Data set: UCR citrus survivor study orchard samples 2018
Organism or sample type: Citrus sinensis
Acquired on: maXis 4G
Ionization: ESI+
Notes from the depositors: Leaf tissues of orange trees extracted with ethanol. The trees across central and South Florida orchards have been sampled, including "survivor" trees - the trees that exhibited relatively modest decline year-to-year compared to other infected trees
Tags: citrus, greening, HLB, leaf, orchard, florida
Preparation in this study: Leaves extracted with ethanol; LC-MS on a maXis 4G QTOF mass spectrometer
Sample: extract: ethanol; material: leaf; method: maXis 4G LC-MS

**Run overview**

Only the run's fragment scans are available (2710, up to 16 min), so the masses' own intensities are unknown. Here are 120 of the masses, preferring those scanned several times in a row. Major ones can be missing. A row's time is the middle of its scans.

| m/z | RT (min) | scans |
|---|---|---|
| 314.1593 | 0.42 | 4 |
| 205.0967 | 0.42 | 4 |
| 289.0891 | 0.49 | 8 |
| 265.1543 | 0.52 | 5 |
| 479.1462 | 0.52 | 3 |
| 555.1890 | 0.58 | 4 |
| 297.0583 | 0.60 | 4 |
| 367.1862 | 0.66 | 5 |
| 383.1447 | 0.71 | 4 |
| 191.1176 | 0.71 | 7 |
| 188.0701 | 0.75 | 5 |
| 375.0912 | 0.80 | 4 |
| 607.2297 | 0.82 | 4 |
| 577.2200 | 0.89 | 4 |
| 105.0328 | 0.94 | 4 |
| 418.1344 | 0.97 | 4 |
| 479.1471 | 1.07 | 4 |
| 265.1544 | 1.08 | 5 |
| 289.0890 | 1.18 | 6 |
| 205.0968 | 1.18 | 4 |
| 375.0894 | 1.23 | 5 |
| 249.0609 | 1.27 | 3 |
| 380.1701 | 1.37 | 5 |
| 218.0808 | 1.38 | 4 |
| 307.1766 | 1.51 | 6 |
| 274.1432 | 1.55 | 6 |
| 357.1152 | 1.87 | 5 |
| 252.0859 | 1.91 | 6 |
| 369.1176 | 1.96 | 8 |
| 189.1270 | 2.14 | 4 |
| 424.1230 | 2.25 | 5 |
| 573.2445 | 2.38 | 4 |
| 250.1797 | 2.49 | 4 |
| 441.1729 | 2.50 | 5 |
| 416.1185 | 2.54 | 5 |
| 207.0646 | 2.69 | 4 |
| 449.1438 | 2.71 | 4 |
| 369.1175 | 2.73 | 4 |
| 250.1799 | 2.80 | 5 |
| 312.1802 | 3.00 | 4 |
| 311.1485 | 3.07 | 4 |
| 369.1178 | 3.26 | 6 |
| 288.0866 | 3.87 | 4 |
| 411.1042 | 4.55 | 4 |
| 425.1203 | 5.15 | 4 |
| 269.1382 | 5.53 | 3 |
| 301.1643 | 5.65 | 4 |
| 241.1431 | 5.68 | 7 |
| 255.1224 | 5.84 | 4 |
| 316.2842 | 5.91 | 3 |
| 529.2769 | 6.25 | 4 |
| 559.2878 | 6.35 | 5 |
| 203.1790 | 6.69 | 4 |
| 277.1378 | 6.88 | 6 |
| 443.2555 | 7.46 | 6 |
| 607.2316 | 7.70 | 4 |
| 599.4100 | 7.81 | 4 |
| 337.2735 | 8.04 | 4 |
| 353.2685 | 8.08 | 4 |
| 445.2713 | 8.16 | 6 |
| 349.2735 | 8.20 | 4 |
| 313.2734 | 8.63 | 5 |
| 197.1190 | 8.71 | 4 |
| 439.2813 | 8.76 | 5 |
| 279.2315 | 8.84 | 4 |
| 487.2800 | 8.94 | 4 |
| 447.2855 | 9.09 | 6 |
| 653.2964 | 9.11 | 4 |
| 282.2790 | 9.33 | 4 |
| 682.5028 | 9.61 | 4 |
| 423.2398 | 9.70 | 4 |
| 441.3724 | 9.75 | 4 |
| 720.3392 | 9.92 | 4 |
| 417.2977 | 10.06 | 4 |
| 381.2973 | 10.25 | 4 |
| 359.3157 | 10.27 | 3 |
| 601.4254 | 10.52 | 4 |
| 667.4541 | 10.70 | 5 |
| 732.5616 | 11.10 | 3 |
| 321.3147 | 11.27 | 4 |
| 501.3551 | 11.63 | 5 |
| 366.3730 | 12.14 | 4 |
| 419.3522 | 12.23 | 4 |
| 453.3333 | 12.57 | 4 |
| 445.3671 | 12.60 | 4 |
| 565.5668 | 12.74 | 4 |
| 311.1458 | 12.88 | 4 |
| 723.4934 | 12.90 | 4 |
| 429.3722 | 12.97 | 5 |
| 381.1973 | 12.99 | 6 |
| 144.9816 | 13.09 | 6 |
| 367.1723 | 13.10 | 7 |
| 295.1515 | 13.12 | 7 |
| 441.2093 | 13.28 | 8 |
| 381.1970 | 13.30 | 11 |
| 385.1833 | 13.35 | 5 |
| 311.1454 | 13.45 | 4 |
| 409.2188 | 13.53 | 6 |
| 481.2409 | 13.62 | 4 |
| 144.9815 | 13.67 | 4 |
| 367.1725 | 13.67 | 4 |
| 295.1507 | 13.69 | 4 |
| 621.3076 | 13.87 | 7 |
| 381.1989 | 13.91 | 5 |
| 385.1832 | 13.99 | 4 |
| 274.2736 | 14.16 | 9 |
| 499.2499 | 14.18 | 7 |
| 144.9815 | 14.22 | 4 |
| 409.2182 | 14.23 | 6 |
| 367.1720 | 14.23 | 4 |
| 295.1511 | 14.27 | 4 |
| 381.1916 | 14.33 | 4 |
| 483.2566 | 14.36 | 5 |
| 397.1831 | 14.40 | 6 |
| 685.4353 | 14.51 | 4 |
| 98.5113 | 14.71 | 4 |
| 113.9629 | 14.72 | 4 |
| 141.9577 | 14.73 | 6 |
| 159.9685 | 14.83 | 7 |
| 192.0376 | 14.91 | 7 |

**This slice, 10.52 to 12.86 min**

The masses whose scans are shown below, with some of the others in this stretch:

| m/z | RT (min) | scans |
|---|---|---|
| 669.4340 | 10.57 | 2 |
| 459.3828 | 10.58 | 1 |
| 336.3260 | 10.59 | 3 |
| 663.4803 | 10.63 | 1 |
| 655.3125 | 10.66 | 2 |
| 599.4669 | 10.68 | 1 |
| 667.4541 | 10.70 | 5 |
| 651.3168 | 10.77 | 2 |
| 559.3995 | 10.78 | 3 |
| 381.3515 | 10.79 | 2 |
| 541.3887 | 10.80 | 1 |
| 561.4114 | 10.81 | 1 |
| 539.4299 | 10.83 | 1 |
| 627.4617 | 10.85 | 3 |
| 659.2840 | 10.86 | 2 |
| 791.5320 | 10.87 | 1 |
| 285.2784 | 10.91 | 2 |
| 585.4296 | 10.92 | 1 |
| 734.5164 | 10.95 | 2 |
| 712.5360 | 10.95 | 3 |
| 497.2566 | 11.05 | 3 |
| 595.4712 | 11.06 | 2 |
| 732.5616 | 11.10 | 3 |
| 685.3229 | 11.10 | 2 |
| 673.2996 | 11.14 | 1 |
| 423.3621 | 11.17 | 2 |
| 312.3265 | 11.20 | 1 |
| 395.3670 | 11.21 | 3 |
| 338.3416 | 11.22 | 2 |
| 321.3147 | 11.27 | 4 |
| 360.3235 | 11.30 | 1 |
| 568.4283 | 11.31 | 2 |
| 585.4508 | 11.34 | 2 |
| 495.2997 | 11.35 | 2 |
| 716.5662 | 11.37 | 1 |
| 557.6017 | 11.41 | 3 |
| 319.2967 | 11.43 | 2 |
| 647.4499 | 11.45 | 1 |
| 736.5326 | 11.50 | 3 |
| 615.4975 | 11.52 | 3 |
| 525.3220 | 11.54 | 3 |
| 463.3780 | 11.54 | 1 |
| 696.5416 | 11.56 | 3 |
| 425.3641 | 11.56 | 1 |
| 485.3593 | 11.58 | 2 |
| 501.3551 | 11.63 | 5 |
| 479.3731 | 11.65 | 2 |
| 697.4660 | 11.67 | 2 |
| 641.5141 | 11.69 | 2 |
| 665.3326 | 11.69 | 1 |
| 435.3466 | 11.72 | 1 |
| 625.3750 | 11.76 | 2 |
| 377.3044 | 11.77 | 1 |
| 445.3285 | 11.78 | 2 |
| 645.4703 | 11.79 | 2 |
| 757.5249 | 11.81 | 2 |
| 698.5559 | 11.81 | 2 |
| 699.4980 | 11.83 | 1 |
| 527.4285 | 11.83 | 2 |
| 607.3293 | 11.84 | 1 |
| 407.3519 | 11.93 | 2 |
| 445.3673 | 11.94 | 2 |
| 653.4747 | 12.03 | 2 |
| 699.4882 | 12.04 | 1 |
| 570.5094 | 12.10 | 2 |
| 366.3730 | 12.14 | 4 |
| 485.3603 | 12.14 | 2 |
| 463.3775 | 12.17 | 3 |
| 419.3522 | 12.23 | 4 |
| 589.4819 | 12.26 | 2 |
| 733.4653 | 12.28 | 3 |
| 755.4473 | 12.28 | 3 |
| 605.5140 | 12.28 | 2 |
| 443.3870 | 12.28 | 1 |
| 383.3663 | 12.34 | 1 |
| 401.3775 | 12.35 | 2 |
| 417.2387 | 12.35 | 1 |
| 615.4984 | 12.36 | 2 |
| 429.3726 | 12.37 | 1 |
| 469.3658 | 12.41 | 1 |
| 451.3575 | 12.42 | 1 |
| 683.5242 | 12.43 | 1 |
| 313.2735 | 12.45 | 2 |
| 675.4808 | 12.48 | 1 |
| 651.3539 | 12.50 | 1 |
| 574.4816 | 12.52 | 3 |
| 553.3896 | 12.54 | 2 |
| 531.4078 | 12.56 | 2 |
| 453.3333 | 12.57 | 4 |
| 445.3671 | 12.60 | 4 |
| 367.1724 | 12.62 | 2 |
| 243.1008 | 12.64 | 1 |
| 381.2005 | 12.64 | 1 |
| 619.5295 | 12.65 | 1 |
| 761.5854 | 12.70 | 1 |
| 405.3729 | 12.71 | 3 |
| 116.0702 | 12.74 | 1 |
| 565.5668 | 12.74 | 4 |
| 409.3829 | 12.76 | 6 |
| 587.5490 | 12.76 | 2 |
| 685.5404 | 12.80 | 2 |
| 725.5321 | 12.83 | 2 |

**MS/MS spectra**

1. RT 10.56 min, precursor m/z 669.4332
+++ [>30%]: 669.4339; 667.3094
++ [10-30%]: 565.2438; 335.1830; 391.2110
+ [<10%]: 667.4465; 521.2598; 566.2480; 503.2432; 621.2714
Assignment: Ion formula probably C40H61O8+. A better scan would help confirm this.

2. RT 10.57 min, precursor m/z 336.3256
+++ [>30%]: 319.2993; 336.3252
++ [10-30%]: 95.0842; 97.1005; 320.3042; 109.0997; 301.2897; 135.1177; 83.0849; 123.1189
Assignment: Probably FA 22:2 amide, C22H41NO, as [M+H]+. Confidence 0.75.
Assigned peaks:
- 83.0849 C6H11+
- 95.0842 C7H11+
- 97.1005 C7H13+
- 109.0997 C8H13+
- 319.2993 C22H39O+ loss of NH3
- 336.3252 C22H42NO+ precursor

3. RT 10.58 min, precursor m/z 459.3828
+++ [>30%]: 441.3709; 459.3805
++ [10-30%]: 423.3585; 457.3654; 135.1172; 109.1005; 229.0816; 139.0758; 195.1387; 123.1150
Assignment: Composition C30H51O3+; not identified further. Confidence 0.99.
Assigned peaks:
- 109.1005 C8H13+
- 135.1172 C10H15+
- 423.3585 C30H47O+ loss of 2 H2O
- 441.3709 C30H49O2+ loss of H2O
- 459.3805 C30H51O3+ precursor

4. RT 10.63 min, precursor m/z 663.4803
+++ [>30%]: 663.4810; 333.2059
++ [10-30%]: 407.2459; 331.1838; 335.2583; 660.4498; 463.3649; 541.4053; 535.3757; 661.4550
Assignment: Ion formula probably C37H68NaO8+. A better scan would help confirm this.

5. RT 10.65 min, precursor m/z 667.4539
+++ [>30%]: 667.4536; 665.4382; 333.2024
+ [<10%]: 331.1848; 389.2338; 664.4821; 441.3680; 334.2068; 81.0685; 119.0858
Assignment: Ion formula probably C39H64NaO7+. A better scan would help confirm this.

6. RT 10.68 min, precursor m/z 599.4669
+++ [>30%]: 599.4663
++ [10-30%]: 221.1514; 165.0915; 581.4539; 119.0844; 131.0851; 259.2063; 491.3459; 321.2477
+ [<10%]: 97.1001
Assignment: Ion formula probably C38H63O5+. A better scan would help confirm this.

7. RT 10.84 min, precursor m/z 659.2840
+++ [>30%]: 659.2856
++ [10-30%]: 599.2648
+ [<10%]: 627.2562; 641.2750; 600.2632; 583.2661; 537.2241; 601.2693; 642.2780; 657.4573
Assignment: C34H42F3N4O4S+ fits the precursor's mass; [M+H]+ of C34H41F3N4O4S. Structure not assigned.
Assigned peaks:
- 599.2648 C32H38F3N4O2S+ loss of C2H4O2
- 600.2632 C33H39F3N2O3S+•
- 627.2562 C33H38F3N4O3S+ loss of CH4O
- 641.2750 C34H40F3N4O3S+ loss of H2O
- 659.2856 C34H42F3N4O4S+ precursor

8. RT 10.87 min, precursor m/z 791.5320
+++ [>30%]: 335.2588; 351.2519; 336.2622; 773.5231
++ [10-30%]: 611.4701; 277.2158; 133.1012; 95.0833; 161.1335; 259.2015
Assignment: Ion formula probably C45H75O11+. A better scan would help confirm this.

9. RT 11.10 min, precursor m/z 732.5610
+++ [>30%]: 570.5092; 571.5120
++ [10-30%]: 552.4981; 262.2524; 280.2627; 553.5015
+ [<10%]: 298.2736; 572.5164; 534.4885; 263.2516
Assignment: C40H78NO10+; most likely C40H77NO10 as [M+H]+. No structure assigned. Confidence 0.96. Likely class: Sphingolipids.
Assigned peaks:
- 262.2524 C18H32N+
- 280.2627 C18H34NO+
- 298.2736 C18H36NO2+
- 534.4885 C34H64NO3+
- 552.4981 C34H66NO4+
- 570.5092 C34H68NO5+

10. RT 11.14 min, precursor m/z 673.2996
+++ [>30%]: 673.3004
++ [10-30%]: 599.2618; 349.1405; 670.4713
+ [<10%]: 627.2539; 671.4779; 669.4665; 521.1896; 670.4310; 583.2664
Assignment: Ion formula probably C38H42N4NaO6+. Confidence 0.61.
Assigned peaks:
- 521.1896 C31H30NaO6+
- 627.2539 C36H36N4NaO5+ loss of C2H6O
- 673.3004 C38H42N4NaO6+ precursor

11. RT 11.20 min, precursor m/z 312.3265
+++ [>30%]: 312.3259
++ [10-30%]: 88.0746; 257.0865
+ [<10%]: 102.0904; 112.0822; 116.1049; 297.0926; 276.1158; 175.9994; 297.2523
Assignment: Ion formula probably C20H42NO+.

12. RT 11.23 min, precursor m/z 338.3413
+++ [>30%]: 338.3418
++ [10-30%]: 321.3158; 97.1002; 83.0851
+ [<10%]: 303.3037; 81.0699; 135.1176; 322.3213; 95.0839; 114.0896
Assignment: C22H44NO+; most likely C22H43NO as [M+H]+. No structure assigned. Confidence 0.96. Likely class: Fatty Acyls.
Assigned peaks:
- 81.0699 C6H9+
- 83.0851 C6H11+
- 97.1002 C7H13+
- 303.3037 C22H39+ loss of H2O + NH3
- 321.3158 C22H41O+ loss of NH3
- 338.3418 C22H44NO+ precursor

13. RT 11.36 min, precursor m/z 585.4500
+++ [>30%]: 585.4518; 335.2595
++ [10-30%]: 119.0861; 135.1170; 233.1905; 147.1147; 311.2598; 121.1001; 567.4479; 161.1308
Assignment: Ion formula probably C37H61O5+.

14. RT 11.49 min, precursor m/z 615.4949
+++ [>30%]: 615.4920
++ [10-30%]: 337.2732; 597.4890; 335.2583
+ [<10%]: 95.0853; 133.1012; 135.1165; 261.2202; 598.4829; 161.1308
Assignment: C39H67O5+; most likely C39H66O5 as [M+H]+. No structure assigned. Confidence 0.91. Likely class: Glycerolipids.
Assigned peaks:
- 95.0853 C7H11+
- 133.1012 C10H13+
- 135.1165 C10H15+
- 261.2202 C18H29O+
- 335.2583 C21H35O3+
- 337.2732 C21H37O3+
- 615.4920 C39H67O5+ precursor

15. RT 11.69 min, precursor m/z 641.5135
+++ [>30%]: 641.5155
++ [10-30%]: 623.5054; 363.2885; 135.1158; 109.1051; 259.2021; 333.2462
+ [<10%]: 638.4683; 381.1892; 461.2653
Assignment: Ion formula probably C41H69O5+.

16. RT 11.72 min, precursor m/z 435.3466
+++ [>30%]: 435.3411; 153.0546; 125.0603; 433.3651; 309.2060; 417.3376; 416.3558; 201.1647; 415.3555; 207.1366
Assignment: Low-mass fragments fit 153.0546 C8H9O3+. No formula scored well. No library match.

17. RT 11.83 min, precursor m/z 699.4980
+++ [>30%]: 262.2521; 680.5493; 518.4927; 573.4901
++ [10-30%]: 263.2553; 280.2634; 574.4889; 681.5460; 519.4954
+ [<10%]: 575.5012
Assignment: Composition C39H72O8P+; not identified further. A better scan would help confirm this. Much of the strong signal is not assigned to this ion.

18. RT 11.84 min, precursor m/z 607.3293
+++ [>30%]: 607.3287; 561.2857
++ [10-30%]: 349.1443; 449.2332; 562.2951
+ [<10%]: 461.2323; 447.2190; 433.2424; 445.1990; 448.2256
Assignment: Neutral losses: C2H6O to 561.2857. No formula scored well. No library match.

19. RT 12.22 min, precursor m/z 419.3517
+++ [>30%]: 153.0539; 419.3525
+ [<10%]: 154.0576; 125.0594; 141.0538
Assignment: C27H47O3+; most likely C27H46O3 as [M+H]+. No structure assigned. Confidence 0.91.
Candidates for C27H46O3 [M+H]+, with the chance of each:
- 8% CCCCCCCCCCCCCCCCCCCCC1=CC(=O)C=C(OC)C1=O (in silico)
- 4% COc1c(O)cc(O)cc1CCC(C)CCCC(C)CCCC(C)CCC=C(C)C
- 88% not listed
Assigned peaks:
- 125.0594 C7H9O2+
- 153.0539 C8H9O3+
- 419.3525 C27H47O3+ precursor

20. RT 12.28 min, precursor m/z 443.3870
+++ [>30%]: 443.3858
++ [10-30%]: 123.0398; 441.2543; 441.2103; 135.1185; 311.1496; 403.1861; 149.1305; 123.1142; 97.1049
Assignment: Ion formula probably C30H51O2+. Much of the strong signal is not assigned to this ion.

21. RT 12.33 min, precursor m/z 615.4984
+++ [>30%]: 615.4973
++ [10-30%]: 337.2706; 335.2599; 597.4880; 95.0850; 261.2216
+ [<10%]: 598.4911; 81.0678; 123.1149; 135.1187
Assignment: Ion formula probably C39H67O5+.
Assigned peaks:
- 95.0850 C7H11+
- 261.2216 C18H29O+
- 337.2706 C21H37O3+
- 597.4880 C39H65O4+ loss of H2O
- 615.4973 C39H67O5+ precursor

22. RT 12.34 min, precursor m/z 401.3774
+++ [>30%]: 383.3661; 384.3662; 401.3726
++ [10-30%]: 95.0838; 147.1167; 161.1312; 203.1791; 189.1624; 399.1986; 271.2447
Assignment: Composition C28H49O+; not identified further. Confidence 1.00. Likely class: Steroids and steroid derivatives.
Candidates for C28H48O [M+H]+, with the chance of each:
- 25% Campesterol, CC(C)C(C)CCC(C)C1CCC2C3CC=C4CC(O)CCC4(C)C3CCC12C
- 12% 5alpha-ergost-8(9)-en3beta-ol, CC(C)C(C)CCC(C)C1CCC2C3=C(CCC21C)C1(C)CCC(O)CC1CC3
- 10% Fungisterol, CC(C)C(C)CCC(C)C1CCC2C3=CCC4CC(O)CCC4(C)C3CCC21C
- 8% 4alpha-methyl-5alpha-cholest-8-en-3beta-ol, CC(C)CCCC(C)C1CCC2C3=C(CCC21C)C1(C)CCC(O)C(C)C1CC3
- 6% 4alpha-methyl-5alpha-cholest-8(14)-en-3beta-ol, CC(C)CCCC(C)C1CCC2=C3CCC4C(C)C(O)CCC4(C)C3CCC21C
- 39% not listed
Assigned peaks:
- 147.1167 C11H15+
- 161.1312 C12H17+
- 189.1624 C14H21+
- 203.1791 C15H23+
- 383.3661 C28H47+ loss of H2O
- 401.3726 C28H49O+ precursor

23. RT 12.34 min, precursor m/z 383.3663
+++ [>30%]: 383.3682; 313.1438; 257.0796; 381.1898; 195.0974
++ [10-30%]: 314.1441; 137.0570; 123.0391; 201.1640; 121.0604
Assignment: Ion formula probably C28H47+. Another ion of the same compound would help confirm this. Much of the strong signal is not assigned to this ion.

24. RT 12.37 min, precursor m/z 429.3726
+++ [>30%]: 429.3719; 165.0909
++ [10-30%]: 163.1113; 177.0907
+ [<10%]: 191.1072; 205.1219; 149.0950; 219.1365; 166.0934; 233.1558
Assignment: Composition C29H49O2+; not identified further. Confidence 0.99.
Candidates, with the chance of each:
- 12% Cc1c(C)c2c(c(C)c1O)C=CC(C)(CCCC(C)CCCC(C)CCCC(C)C)O2 as [M+H]+
- 9% Tocopherylquinone, CC1=C(C)C(=O)C(CCC(C)(O)CCCC(C)CCCC(C)CCCC(C)C)=C(C)C1=O as [M+H-H2O]+
- 4% Cc1c(C)c2c(c(C)c1O)CCC(C)(CCCC(C)CCCC(C)CCCC(C)(C)O)O2 as [M+H-H2O]+
- 3% 13-hydroxy-alpha-tocopherol, Cc1c(C)c2c(c(C)c1O)CCC(C)(CCCC(C)CCCC(C)CCCC(C)CO)O2 as [M+H-H2O]+
- 72% not listed
Assigned peaks:
- 149.0950 C10H13O+
- 163.1113 C11H15O+
- 165.0909 C10H13O2+
- 177.0907 C11H13O2+
- 205.1219 C13H17O2+
- 219.1365 C14H19O2+
- 429.3719 C29H49O2+ precursor

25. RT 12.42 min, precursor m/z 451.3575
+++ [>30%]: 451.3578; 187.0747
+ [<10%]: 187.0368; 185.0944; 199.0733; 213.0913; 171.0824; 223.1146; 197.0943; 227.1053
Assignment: Ion formula probably C31H47O2+. Confidence 0.86. Likely class: Prenol lipids.
Candidates for C31H46O2 [M+H]+, with the chance of each:
- 26% Phylloquinone, CC(=CCC1=C(C)C(=O)c2ccccc2C1=O)CCCC(C)CCCC(C)CCCC(C)C
- 13% Cc1c2c(c3ccccc3c1O)OC(C)(CCCC(C)CCCC(C)CCCC(C)C)C=C2
- 8% CC(=CCCC1=Cc2ccccc2C(=O)C1=O)CCCC(C)CCCC(C)CCCC(C)C
- 6% C=CC(C)(CCCC(C)CCCC(C)CCCC(C)C)C1=C(C)C(=O)c2ccccc2C1=O
- 5% CC(=CCCC1=CC(=O)c2ccccc2C1=O)CCCC(C)CCCC(C)CCCC(C)C
- 42% not listed
Assigned peaks:
- 185.0944 C13H13O+
- 187.0747 C12H11O2+
- 197.0943 C14H13O+
- 199.0733 C13H11O2+
- 213.0913 C14H13O2+
- 227.1053 C15H15O2+
- 451.3578 C31H47O2+ precursor

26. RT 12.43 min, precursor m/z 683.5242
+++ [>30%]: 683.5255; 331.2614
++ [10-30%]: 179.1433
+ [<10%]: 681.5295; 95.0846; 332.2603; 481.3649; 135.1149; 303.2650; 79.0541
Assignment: Ion formula probably C43H71O6+. A better scan would help confirm this. Confidence 0.82.
Assigned peaks:
- 79.0541 C6H7+
- 95.0846 C7H11+
- 179.1433 C12H19O+
- 331.2614 C22H35O2+
- 481.3649 C32H49O3+
- 683.5255 C43H71O6+ precursor

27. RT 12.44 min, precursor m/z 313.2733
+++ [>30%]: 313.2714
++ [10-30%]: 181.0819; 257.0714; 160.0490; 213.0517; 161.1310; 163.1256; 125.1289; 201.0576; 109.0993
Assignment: Ion formula probably C19H37O3+.

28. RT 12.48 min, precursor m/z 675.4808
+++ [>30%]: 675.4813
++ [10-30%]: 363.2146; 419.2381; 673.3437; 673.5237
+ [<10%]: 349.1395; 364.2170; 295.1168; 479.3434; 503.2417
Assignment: Ion formula probably C38H68NaO8+.

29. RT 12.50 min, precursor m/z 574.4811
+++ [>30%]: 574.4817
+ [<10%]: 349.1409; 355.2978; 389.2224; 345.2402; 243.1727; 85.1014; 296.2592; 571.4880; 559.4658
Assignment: Ion formula probably C36H64NO4+. A better scan would help confirm this.

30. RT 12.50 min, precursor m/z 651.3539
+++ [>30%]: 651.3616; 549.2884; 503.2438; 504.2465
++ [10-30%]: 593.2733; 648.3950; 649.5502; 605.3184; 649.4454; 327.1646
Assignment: No formula scored well. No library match.

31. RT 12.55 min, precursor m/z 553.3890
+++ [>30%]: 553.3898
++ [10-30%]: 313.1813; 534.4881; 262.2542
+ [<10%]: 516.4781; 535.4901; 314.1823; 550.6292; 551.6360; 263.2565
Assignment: Composition C30H58NaO5S+; not identified further. Another ion of the same compound would help confirm this.

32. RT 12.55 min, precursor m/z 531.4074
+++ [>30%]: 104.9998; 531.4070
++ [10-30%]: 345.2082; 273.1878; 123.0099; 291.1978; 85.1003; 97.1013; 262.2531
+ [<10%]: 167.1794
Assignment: Level 2: C30H58O5S | [M+H]+ | CCCCCCCCCCCCOC(=O)CCSCCC(=O)OCCCCCCC(O)CCCCC The spectrum does not place double bonds or branches.
Assigned peaks:
- 85.1003 C6H13+
- 97.1013 C7H13+
- 104.9998 C3H5O2S+
- 123.0099 C3H7O3S+
- 167.1794 C12H23+
- 273.1878 C15H29O2S+
- 291.1978 C15H31O3S+
- 345.2082 C18H33O4S+
- 531.4070 C30H59O5S+ precursor

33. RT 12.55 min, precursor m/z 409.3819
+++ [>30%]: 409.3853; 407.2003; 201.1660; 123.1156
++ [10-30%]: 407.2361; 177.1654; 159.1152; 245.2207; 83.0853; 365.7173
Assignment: Low-mass fragments fit 123.1156 C9H15+, 83.0853 C6H11+. No formula scored well. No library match.

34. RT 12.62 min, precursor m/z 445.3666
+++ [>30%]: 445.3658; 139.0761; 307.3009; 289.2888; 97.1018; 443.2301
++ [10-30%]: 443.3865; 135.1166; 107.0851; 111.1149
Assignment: Composition C29H49O3+; not identified further. A better scan would help confirm this.

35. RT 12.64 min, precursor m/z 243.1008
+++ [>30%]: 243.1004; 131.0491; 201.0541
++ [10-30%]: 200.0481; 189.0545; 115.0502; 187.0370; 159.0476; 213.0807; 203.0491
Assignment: Composition C15H15O3+; not identified further.

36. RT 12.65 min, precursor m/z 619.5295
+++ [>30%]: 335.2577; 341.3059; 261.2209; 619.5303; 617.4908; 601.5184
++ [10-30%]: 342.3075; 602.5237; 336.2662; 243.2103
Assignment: C39H71O5+; most likely C39H70O5 as [M+H]+. No structure assigned. Confidence 0.99.
Assigned peaks:
- 243.2103 C18H27+
- 261.2209 C18H29O+
- 335.2577 C21H35O3+
- 336.2662 C21H36O3+•
- 601.5184 C39H69O4+ loss of H2O
- 602.5237 C39H70O4+•
- 619.5303 C39H71O5+ precursor

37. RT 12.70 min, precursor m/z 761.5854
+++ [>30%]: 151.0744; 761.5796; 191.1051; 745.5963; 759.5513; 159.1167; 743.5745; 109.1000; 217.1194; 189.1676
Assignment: Neutral losses: H2O to 743.5745. Low-mass fragments fit 159.1167 C12H15+, 109.1000 C8H13+. No formula scored well. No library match.

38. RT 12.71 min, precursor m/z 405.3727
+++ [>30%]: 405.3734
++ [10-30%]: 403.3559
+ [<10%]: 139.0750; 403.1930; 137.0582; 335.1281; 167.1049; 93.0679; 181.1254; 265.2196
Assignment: Ion formula probably C27H49O2+.

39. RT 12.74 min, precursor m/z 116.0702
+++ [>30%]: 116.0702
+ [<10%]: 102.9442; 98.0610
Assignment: Ion formula probably C5H10NO2+. A better scan would help confirm this.

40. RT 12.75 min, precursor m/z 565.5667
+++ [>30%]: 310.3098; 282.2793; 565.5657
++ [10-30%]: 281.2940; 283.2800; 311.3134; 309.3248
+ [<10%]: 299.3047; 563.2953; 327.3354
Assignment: [M+H]+ of C36H72N2O2; probably N-[2-(hexadecanoylamino)ethyl]octadecanamide, CCCCCCCCCCCCCCCCCC(=O)NCCNC(=O)CCCCCCCCCCCCCCC or a near isomer. Confidence 0.72.
Assigned peaks:
- 281.2940 C18H37N2+
- 282.2793 C18H36NO+
- 299.3047 C18H39N2O+
- 309.3248 C20H41N2+
- 310.3098 C20H40NO+
- 327.3354 C20H43N2O+
- 565.5657 C36H73N2O2+ precursor

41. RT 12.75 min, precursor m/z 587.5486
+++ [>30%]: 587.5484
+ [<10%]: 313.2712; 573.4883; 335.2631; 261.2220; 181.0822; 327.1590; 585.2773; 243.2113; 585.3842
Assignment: Elutes with scan 40, and together they fit one molecule, C36H72N2O2, as [M+H]+ there and [M+Na]+ here. So this ion is probably C36H72N2NaO2+.

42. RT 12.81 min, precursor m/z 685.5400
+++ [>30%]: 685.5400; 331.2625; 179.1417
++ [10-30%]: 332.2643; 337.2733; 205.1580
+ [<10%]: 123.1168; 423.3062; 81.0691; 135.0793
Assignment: Ion formula probably C43H73O6+.
Assigned peaks:
- 81.0691 C6H9+
- 123.1168 C9H15+
- 135.0793 C9H11O+
- 179.1417 C12H19O+
- 205.1580 C14H21O+
- 331.2625 C22H35O2+
- 337.2733 C21H37O3+
- 423.3062 C25H43O5+
- 685.5400 C43H73O6+ precursor

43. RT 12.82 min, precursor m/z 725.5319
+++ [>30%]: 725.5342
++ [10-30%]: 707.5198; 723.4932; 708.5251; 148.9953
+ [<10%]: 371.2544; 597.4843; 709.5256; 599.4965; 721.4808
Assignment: Neutral losses: H2O to 707.5198. No formula scored well. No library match.

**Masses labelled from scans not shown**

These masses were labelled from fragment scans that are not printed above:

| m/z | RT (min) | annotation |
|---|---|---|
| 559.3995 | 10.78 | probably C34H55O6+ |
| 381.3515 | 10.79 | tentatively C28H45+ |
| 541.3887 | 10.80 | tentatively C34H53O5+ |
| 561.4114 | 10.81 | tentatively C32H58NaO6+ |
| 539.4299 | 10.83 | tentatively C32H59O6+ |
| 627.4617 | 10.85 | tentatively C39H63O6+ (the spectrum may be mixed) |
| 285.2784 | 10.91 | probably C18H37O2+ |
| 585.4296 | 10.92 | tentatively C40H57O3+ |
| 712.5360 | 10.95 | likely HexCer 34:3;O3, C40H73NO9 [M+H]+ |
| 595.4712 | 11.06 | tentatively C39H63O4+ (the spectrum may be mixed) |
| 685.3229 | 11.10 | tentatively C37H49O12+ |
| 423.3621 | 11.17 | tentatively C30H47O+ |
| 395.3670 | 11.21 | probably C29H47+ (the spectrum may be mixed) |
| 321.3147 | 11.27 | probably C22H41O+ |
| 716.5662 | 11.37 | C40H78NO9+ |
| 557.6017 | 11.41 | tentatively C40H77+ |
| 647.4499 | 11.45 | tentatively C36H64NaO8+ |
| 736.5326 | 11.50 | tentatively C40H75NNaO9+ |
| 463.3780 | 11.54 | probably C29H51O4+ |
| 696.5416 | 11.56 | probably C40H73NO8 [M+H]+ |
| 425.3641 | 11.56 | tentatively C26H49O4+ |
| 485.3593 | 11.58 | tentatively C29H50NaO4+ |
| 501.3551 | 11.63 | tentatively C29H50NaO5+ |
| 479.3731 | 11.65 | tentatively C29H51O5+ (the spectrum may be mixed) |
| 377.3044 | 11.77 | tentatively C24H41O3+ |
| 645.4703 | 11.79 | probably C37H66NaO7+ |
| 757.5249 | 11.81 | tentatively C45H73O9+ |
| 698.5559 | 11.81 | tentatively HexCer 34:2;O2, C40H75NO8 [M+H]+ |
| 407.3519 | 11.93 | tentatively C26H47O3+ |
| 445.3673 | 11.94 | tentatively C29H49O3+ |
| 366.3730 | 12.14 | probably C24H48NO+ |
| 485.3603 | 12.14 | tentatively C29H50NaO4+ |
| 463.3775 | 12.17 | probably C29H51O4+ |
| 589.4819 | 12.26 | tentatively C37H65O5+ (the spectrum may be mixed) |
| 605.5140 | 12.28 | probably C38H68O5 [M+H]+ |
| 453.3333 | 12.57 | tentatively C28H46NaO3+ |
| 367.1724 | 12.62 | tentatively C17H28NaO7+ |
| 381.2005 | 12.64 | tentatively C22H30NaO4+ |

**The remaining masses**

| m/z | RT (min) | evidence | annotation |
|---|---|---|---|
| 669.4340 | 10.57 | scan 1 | tentatively C40H61O8+ |
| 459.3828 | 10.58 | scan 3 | C30H51O3+ |
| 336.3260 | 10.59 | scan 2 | likely FA 22:2 amide, C22H41NO [M+H]+, usually a lab contaminant |
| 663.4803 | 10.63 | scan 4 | tentatively C37H68NaO8+ |
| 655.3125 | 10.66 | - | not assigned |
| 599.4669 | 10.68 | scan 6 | tentatively C38H63O5+ |
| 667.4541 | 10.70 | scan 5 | tentatively C39H64NaO7+ |
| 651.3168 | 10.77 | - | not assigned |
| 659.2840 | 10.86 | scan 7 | probably C34H41F3N4O4S [M+H]+ |
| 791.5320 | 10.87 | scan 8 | tentatively C45H75O11+ |
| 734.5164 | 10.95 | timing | probably [M+Na]+ of the molecule that gives 712.5360 (likely HexCer 34:3;O3) |
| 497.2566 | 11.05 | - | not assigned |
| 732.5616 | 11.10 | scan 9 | probably C40H77NO10 [M+H]+ |
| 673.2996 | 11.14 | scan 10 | tentatively C38H42N4NaO6+ |
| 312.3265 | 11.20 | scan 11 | tentatively C20H42NO+ |
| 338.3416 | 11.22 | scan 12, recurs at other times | probably C22H43NO [M+H]+ (perhaps background, or a peak's tail) |
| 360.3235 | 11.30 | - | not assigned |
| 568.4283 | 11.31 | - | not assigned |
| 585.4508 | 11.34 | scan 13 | tentatively C37H61O5+ |
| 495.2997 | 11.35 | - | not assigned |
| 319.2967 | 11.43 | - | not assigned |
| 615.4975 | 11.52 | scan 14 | probably C39H66O5 [M+H]+ |
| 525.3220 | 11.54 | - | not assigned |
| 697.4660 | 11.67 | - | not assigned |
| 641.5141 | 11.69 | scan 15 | tentatively C41H69O5+ |
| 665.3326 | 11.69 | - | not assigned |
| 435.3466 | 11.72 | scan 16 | not assigned |
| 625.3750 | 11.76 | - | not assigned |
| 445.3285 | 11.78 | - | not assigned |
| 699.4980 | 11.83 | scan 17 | probably C39H72O8P+ (the spectrum may be mixed) |
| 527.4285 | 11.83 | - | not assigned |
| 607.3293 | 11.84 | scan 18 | not assigned |
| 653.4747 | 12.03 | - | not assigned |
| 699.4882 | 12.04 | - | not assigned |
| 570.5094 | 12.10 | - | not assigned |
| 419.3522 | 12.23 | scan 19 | probably C27H46O3 [M+H]+ |
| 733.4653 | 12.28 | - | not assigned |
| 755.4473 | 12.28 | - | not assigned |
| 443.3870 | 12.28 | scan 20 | tentatively C30H51O2+ (the spectrum may be mixed) |
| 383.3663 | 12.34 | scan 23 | tentatively C28H47+ (the spectrum may be mixed) |
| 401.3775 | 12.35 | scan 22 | C28H49O+ |
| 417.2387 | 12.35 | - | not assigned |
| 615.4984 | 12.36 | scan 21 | tentatively C39H67O5+ |
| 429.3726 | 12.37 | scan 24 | C29H49O2+ |
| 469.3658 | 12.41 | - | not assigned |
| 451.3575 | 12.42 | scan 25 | tentatively C31H47O2+ |
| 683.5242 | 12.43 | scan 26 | tentatively C43H71O6+ |
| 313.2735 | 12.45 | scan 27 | tentatively C19H37O3+ |
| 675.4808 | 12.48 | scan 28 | tentatively C38H68NaO8+ |
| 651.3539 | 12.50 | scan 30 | not assigned |
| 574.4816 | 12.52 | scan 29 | tentatively C36H64NO4+ |
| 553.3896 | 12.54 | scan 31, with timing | probably [M+Na]+ of the molecule that gives 531.4078 (putatively CCCCCCCCCCCCOC(=O)CCSCCC(=O)OCCCCCCC(O)CCCCC or an isomer), usually a lab contaminant |
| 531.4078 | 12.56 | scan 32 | putatively CCCCCCCCCCCCOC(=O)CCSCCC(=O)OCCCCCCC(O)CCCCC or an isomer, C30H58O5S [M+H]+, usually a lab contaminant |
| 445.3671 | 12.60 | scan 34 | probably C29H49O3+ |
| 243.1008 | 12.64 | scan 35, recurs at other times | probably C15H15O3+ (perhaps background, or a peak's tail) |
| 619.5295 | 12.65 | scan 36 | probably C39H70O5 [M+H]+ |
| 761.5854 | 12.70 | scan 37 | not assigned |
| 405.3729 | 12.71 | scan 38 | tentatively C27H49O2+ |
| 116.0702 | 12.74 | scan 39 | tentatively C5H10NO2+ |
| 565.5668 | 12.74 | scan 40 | likely N-[2-(hexadecanoylamino)ethyl]octadecanamide or an isomer, C36H72N2O2 [M+H]+, usually a lab contaminant |
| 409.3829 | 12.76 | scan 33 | not assigned |
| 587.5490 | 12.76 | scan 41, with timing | probably [M+Na]+ of the molecule that gives 565.5668 (likely N-[2-(hexadecanoylamino)ethyl]octadecanamide or an isomer), usually a lab contaminant |
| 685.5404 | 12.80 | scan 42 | tentatively C43H73O6+ |
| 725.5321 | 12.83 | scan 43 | not assigned |

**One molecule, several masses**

- At 10.95 min, 2 masses probably come from one molecule, likely HexCer 34:3;O3 (C40H73NO9): 712.5360 [M+H]+ and 734.5164 [M+Na]+.
- At 12.56 min, 2 masses probably come from one molecule, putatively CCCCCCCCCCCCOC(=O)CCSCCC(=O)OCCCCCCC(O)CCCCC or an isomer (C30H58O5S), usually a lab contaminant: 531.4078 [M+H]+ and 553.3896 [M+Na]+.
- At 12.74 min, 2 masses probably come from one molecule, likely N-[2-(hexadecanoylamino)ethyl]octadecanamide or an isomer (C36H72N2O2), usually a lab contaminant: 565.5668 [M+H]+ and 587.5490 [M+Na]+.